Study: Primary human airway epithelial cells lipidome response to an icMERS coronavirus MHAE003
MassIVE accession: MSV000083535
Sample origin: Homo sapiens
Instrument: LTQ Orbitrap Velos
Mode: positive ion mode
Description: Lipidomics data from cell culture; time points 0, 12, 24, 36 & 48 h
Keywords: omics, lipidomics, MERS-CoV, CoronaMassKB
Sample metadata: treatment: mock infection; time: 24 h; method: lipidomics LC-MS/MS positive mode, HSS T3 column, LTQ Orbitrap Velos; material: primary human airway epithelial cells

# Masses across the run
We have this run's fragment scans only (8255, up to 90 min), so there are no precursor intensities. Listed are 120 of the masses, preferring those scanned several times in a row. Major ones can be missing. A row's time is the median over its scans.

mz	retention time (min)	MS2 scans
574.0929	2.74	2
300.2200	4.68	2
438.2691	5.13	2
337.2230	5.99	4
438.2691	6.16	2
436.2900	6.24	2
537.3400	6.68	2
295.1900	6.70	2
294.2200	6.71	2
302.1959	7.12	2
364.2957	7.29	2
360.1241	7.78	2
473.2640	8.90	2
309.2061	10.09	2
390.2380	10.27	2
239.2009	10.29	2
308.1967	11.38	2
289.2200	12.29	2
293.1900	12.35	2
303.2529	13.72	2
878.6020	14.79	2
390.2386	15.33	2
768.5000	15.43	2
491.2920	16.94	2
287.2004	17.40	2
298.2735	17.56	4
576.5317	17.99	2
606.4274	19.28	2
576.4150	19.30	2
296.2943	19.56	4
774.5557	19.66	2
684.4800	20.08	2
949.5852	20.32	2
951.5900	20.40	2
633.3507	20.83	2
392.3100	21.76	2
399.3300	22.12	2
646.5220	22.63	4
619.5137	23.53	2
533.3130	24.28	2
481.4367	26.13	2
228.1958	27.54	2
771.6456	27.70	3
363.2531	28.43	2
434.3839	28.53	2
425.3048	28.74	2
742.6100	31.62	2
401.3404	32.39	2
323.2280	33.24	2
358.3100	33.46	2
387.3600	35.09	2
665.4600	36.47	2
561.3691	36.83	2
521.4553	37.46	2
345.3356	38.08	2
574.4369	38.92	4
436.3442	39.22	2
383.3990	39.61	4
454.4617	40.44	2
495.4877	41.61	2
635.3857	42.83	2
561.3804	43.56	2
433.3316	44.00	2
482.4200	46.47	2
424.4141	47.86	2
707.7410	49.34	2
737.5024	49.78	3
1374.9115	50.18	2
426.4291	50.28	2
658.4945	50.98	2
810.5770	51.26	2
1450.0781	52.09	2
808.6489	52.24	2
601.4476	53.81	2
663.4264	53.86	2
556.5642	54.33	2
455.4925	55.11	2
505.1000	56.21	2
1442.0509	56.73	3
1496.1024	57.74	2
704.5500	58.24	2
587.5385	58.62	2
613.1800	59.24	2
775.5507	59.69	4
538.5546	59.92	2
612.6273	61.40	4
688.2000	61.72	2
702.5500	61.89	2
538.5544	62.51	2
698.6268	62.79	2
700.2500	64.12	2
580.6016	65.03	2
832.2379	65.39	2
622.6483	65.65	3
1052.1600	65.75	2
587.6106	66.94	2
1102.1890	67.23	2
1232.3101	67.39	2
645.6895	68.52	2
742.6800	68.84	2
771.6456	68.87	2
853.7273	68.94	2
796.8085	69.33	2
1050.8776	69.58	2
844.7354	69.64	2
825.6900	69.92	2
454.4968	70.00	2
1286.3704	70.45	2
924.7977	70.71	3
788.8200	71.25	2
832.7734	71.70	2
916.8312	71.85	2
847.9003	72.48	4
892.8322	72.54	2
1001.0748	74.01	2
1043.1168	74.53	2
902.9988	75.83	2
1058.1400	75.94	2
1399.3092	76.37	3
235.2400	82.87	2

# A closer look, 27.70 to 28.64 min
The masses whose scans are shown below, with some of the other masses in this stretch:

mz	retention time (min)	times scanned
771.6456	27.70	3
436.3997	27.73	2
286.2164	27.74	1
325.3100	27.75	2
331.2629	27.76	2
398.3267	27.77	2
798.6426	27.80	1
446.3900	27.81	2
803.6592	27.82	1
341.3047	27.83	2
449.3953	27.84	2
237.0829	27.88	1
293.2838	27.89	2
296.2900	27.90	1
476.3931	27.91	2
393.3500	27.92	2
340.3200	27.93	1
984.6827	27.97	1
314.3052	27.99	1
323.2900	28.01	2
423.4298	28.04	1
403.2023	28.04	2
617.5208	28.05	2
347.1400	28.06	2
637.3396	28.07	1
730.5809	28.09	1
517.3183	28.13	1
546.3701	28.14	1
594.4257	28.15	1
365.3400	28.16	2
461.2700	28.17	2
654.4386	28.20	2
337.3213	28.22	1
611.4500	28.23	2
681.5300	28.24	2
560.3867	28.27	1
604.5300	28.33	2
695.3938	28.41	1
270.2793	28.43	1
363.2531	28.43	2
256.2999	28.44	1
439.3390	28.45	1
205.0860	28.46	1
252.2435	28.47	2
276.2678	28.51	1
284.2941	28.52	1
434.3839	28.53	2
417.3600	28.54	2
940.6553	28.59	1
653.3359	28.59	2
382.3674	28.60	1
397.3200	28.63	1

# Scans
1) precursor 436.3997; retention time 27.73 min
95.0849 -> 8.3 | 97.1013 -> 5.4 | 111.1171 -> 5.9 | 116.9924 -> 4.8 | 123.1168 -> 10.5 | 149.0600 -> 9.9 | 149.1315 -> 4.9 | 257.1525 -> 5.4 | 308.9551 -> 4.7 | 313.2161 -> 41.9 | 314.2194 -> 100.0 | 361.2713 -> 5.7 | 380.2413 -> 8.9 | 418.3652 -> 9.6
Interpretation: By mass alone: 123.1168 C9H15+, 111.1171 C8H15+, 97.1013 C7H13+, 95.0849 C7H11+.

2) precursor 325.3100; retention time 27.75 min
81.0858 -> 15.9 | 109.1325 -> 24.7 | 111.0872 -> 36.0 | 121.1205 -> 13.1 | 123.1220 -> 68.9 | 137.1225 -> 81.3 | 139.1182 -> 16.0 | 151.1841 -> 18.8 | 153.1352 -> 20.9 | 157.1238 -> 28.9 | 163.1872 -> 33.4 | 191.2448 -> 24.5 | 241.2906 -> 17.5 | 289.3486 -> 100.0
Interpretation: Ion formula C21H41O2+; adduct and structure open. A better scan would help confirm this. Much of the strong signal is not assigned to this ion.

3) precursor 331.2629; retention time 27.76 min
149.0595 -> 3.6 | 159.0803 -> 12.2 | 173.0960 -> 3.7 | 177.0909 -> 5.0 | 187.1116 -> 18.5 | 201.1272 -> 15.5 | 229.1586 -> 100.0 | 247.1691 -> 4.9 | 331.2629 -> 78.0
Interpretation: Ion formula C22H35O2+; adduct and structure open. Estimated probability 0.98.
Peak assignments:
- m/z 159.0803 C11H11O+
- m/z 177.0909 C11H13O2+
- m/z 187.1116 C13H15O+
- m/z 201.1272 C14H17O+
- m/z 229.1586 C16H21O+
- m/z 247.1691 C16H23O2+
- m/z 331.2629 precursor

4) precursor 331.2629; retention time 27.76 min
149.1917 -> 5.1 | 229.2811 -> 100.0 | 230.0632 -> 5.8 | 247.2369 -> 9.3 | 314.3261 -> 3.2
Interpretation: Ion formula C22H35O2+; adduct and structure open. A better scan would help confirm this. Much of the strong signal is not assigned to this ion.

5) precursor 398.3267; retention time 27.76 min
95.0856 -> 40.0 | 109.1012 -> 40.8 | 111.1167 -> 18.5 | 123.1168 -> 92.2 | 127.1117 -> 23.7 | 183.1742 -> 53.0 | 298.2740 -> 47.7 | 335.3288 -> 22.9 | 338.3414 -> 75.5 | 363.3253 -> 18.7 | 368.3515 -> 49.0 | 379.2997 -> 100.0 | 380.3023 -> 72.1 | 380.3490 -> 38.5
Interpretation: By mass alone: 123.1168 C9H15+, 111.1167 C8H15+, 109.1012 C8H13+, 95.0856 C7H11+.

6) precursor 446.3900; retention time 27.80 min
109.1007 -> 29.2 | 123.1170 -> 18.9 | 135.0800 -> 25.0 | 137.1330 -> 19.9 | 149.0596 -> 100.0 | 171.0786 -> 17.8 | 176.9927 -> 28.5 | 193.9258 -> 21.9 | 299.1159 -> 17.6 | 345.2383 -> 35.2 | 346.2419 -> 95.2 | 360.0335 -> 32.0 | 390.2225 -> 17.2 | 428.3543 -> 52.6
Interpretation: By mass alone: 137.1330 C10H17+, 123.1170 C9H15+, 109.1007 C8H13+.

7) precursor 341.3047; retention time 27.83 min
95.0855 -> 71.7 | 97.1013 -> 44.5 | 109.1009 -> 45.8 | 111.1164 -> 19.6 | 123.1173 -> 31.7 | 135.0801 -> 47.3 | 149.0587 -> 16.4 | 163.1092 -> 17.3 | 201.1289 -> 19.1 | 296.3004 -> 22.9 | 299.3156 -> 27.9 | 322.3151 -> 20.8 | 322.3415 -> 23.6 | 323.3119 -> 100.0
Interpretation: Tentative composition C21H41O3+.

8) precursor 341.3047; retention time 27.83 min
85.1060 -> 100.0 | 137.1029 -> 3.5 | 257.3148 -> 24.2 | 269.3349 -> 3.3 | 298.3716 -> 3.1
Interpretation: Tentative composition C21H41O3+. A better scan would help confirm this. Much of the strong signal is not assigned to this ion.

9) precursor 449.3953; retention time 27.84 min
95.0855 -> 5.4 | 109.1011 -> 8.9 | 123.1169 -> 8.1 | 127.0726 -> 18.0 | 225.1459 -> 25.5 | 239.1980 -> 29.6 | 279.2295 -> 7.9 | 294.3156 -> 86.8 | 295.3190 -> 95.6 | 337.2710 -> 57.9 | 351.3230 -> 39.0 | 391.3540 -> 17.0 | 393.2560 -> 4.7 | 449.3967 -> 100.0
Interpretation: By mass alone: 123.1169 C9H15+, 109.1011 C8H13+, 95.0855 C7H11+.

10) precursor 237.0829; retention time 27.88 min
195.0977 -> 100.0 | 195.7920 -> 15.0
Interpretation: Reads as inorganic or metal-containing ion. A better scan would help confirm this. Estimated probability 0.91.

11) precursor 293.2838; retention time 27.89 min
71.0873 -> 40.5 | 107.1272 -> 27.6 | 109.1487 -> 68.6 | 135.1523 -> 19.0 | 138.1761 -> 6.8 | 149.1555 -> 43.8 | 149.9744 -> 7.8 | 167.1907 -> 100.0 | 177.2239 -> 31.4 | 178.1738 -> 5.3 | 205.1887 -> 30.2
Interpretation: Ion formula C20H37O+; adduct and structure open. A better scan would help confirm this. Much of the strong signal is not assigned to this ion.

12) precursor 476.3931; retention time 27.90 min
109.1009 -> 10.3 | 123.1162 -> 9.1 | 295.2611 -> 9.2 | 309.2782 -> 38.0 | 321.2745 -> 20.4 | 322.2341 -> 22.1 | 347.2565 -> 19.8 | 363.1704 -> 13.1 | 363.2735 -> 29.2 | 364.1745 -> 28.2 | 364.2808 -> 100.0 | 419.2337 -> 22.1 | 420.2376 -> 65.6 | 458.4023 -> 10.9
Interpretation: Tentative composition C26H54NO6+. A better scan would help confirm this.

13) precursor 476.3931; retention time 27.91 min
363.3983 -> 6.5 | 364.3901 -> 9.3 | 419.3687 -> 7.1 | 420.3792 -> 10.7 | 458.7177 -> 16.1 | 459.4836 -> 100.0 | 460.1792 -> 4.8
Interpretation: Tentative composition C26H54NO6+. A better scan would help confirm this. Much of the strong signal is not assigned to this ion.

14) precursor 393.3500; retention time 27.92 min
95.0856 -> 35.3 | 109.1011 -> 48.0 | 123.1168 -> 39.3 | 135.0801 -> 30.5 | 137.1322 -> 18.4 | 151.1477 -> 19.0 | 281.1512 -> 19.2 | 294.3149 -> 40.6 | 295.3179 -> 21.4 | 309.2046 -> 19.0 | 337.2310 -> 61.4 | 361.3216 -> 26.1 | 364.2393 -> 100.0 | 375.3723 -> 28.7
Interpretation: By mass alone: 151.1477 C11H19+, 137.1322 C10H17+, 123.1168 C9H15+, 109.1011 C8H13+, 95.0856 C7H11+.

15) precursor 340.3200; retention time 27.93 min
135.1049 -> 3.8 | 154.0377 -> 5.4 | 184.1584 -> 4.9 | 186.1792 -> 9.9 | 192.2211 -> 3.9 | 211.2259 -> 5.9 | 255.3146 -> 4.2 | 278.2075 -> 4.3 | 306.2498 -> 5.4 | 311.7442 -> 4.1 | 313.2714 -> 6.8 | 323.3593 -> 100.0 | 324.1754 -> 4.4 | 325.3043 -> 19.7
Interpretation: Tentative composition C21H42NO2+. A better scan would help confirm this. Much of the strong signal is not assigned to this ion.

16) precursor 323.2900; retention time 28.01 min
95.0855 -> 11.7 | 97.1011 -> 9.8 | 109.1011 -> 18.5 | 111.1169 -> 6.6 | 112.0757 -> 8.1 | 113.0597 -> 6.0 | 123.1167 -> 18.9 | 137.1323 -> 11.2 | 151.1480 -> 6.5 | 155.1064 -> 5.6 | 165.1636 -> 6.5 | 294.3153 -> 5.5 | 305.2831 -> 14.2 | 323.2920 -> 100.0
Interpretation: By mass alone: 123.1167 C9H15+, 111.1169 C8H15+, 109.1011 C8H13+, 97.1011 C7H13+, 95.0855 C7H11+.

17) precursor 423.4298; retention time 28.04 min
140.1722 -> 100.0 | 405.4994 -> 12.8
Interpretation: Tentative composition C27H55N2O+. Much of the strong signal is not assigned to this ion.

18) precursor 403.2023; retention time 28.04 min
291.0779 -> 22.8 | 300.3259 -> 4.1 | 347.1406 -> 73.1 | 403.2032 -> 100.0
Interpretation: Tentative composition C23H32O4P+. Estimated probability 0.67.
Peak assignments:
- m/z 291.0779 C15H16O4P+
- m/z 347.1406 C19H24O4P+
- m/z 403.2032 precursor
Possible structures for C23H31O4P [M+H]+ (probability):
- Cc1cc2c(c(C(C)(C)C)c1)OP(=O)(O)Oc1c(cc(C)cc1C(C)(C)C)C2 (0.46)
- other (0.54)

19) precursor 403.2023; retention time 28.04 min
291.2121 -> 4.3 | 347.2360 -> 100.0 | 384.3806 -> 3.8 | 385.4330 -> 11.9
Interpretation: Tentative composition C23H32O4P+. A better scan would help confirm this. Much of the strong signal is not assigned to this ion.

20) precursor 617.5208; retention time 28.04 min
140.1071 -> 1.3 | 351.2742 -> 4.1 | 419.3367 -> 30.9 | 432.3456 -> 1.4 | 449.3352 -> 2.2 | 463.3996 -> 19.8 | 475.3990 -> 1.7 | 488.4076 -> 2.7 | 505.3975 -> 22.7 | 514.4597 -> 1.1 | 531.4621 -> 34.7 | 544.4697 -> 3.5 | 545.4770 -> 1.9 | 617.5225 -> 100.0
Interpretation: Reads as inorganic or metal-containing ion. A better scan would help confirm this. Estimated probability 0.78.

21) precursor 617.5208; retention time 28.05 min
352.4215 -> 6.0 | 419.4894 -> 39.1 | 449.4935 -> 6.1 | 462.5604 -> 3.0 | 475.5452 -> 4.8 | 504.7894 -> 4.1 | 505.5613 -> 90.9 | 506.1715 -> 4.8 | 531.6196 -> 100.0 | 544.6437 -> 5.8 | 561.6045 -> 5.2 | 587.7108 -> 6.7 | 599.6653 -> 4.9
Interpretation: Reads as inorganic or metal-containing ion. A better scan would help confirm this. Estimated probability 0.78.

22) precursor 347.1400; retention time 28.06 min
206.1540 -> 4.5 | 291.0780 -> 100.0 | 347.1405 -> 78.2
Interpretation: Tentative composition C19H24O4P+. Possibly formed in the source. Estimated probability 0.57.
Peak assignments:
- m/z 291.0780 C15H16O4P+
- m/z 347.1405 precursor

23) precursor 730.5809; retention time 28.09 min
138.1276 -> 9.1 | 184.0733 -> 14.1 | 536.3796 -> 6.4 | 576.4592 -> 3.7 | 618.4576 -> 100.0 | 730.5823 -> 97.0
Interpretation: Ranked ion formulas (unconfirmed): C41H80NO9+, score 0.52. Top candidate: [M+H]+ of C41H79NO9. Under C41H80NO9+: fragment formulas: 618.4576 C33H64NO9+, 536.3796 C27H54NO9+, 138.1276 C9H16N+.

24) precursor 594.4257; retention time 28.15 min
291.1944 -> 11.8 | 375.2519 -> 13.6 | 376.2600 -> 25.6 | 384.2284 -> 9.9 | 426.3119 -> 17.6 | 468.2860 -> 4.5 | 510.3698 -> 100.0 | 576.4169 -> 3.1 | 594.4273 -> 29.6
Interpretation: Ranked ion formulas (unconfirmed): C34H61NO5P+, score 0.38; C36H56N3O4+, score 0.08.

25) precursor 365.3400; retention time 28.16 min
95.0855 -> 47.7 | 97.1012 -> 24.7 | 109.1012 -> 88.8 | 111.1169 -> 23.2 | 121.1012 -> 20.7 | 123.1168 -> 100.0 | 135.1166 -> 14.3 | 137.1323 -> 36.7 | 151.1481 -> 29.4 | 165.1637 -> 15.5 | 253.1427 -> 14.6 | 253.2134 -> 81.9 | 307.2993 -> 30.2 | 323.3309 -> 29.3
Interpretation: Ion C24H45O2+, likely [M+H]+ of C24H44O2; structure open. Estimated probability 0.80.
Peak assignments:
- m/z 95.0855 C7H11+
- m/z 97.1012 C7H13+
- m/z 109.1012 C8H13+
- m/z 111.1169 C8H15+
- m/z 121.1012 C9H13+
- m/z 123.1168 C9H15+
- m/z 135.1166 C10H15+
- m/z 137.1323 C10H17+
- m/z 151.1481 C11H19+
- m/z 165.1637 C12H21+
- m/z 307.2993 C21H39O+
- m/z 323.3309 C22H43O+

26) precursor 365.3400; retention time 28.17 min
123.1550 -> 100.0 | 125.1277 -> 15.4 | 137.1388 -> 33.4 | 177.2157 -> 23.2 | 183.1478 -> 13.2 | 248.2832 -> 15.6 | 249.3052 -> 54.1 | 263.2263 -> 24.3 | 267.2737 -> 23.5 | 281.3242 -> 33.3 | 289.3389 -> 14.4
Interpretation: Ion formula C24H45O2+; adduct and structure open. A better scan would help confirm this. Much of the strong signal is not assigned to this ion.

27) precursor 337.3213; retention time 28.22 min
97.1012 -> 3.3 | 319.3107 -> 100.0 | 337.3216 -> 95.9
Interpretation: Ion C21H41N2O+, likely [M+H]+ of C21H40N2O; structure open. Estimated probability 0.83.
Peak assignments:
- m/z 319.3107 C21H39N2+
- m/z 337.3216 precursor
Possible structures for C21H40N2O [M+H]+ (probability):
- 18-(4,5-dihydro-1H-imidazol-2-yl)octadec-17-en-2-ol, CC(O)CCCCCCCCCCCCCCC=CC1=NCCN1 (0.12)
- 18-(4,5-dihydro-1H-imidazol-2-yl)octadec-16-en-2-ol, CC(O)CCCCCCCCCCCCCC=CCC1=NCCN1 (0.03)
- other (0.85)

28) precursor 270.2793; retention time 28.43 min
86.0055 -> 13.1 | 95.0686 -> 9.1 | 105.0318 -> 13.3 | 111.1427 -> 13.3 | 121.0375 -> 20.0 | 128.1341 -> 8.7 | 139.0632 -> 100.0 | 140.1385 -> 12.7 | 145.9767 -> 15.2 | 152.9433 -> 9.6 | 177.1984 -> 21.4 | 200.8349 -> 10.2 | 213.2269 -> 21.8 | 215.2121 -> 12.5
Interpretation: Tentative composition C17H36NO+. A better scan would help confirm this. Much of the strong signal is not assigned to this ion.

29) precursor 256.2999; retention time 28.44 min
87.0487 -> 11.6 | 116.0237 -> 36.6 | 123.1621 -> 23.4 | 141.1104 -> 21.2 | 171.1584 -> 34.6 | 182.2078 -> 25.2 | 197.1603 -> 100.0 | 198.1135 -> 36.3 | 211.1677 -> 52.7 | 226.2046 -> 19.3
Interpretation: Tentative composition C17H38N+. Much of the strong signal is not assigned to this ion.

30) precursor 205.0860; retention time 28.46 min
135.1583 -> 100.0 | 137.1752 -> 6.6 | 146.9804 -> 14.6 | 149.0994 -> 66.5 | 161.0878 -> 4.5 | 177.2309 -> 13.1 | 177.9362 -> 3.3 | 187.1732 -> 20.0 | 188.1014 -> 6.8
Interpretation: Tentative composition C12H13O3+. A better scan would help confirm this. Much of the strong signal is not assigned to this ion.

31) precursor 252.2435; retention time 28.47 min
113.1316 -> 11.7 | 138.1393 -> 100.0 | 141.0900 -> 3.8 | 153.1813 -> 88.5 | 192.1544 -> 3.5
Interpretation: Ion C15H30N3+, likely [M+H]+ of C15H29N3; structure open. A better scan would help confirm this. Estimated probability 0.91.
Peak assignments:
- m/z 113.1316 C8H17+

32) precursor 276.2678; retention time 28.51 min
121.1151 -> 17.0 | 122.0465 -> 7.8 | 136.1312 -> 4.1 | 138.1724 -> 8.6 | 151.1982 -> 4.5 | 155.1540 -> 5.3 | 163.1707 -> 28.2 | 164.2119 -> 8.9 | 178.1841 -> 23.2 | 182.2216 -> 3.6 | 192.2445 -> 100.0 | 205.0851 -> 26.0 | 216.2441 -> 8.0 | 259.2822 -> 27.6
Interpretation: Tentative composition C19H34N+. A better scan would help confirm this. Much of the strong signal is not assigned to this ion.

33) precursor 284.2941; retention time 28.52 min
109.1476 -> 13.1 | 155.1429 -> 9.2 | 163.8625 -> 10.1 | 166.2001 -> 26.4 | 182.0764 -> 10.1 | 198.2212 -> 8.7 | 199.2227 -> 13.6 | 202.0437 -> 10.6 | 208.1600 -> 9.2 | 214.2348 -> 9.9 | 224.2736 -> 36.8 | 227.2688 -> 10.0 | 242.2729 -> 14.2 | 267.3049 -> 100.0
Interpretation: Tentative composition C18H38NO+. Much of the strong signal is not assigned to this ion.

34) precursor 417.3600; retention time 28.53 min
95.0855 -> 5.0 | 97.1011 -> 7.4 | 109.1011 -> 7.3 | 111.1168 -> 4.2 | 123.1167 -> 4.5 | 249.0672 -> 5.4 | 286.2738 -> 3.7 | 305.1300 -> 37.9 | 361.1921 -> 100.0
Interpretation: Tentative composition C24H49O5+. Much of the strong signal is not assigned to this ion.

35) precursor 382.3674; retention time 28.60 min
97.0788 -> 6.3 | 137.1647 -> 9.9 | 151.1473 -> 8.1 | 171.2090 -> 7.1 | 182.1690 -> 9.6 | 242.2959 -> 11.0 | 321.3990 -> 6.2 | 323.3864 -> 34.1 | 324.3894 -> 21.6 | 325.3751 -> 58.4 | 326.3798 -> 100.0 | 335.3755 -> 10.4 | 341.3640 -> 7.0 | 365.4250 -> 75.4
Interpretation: Tentative composition C24H48NO2+.

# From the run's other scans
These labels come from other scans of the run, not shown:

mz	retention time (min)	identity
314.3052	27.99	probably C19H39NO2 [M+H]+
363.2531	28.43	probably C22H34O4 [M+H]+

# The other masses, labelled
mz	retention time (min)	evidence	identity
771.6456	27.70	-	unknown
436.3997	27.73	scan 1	unknown
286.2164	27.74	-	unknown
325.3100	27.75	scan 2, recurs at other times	probably C21H41O2+ (the spectrum may be mixed) (perhaps background, or a peak's tail)
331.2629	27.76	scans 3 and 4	C22H35O2+
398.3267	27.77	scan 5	unknown
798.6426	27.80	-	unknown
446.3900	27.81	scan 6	unknown
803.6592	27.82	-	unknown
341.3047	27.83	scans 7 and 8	tentatively C21H41O3+
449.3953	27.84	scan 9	unknown
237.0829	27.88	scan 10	probably an inorganic or metal-containing ion
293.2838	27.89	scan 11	probably C20H37O+ (the spectrum may be mixed)
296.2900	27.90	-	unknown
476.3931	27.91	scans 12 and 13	tentatively C26H54NO6+
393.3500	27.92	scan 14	unknown
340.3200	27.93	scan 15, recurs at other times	tentatively C21H42NO2+ (the spectrum may be mixed) (perhaps background, or a peak's tail)
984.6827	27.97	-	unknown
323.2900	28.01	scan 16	unknown
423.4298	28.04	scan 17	tentatively C27H55N2O+ (the spectrum may be mixed)
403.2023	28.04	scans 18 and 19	tentatively C23H32O4P+
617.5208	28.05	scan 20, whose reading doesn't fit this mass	unknown
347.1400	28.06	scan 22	tentatively C19H24O4P+
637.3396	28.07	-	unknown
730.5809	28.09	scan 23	unknown
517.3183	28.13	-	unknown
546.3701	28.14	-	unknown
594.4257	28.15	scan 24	unknown
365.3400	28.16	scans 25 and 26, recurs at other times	probably C24H44O2 [M+H]+ (perhaps background, or a peak's tail)
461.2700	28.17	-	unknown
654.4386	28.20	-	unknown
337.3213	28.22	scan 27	probably C21H40N2O [M+H]+
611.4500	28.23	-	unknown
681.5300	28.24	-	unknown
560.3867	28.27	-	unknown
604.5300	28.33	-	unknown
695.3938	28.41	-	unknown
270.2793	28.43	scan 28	tentatively C17H36NO+ (the spectrum may be mixed)
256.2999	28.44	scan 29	tentatively C17H38N+ (the spectrum may be mixed)
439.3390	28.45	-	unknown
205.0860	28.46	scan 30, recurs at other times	tentatively C12H13O3+ (the spectrum may be mixed) (perhaps background, or a peak's tail)
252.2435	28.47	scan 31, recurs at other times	probably C15H29N3 [M+H]+ (perhaps background, or a peak's tail)
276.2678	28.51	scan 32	tentatively C19H34N+ (the spectrum may be mixed)
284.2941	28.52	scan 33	tentatively C18H38NO+ (the spectrum may be mixed)
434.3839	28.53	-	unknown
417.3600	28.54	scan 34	tentatively C24H49O5+ (the spectrum may be mixed)
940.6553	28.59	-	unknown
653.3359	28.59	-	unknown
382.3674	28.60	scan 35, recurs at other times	tentatively C24H48NO2+ (perhaps background, or a peak's tail)
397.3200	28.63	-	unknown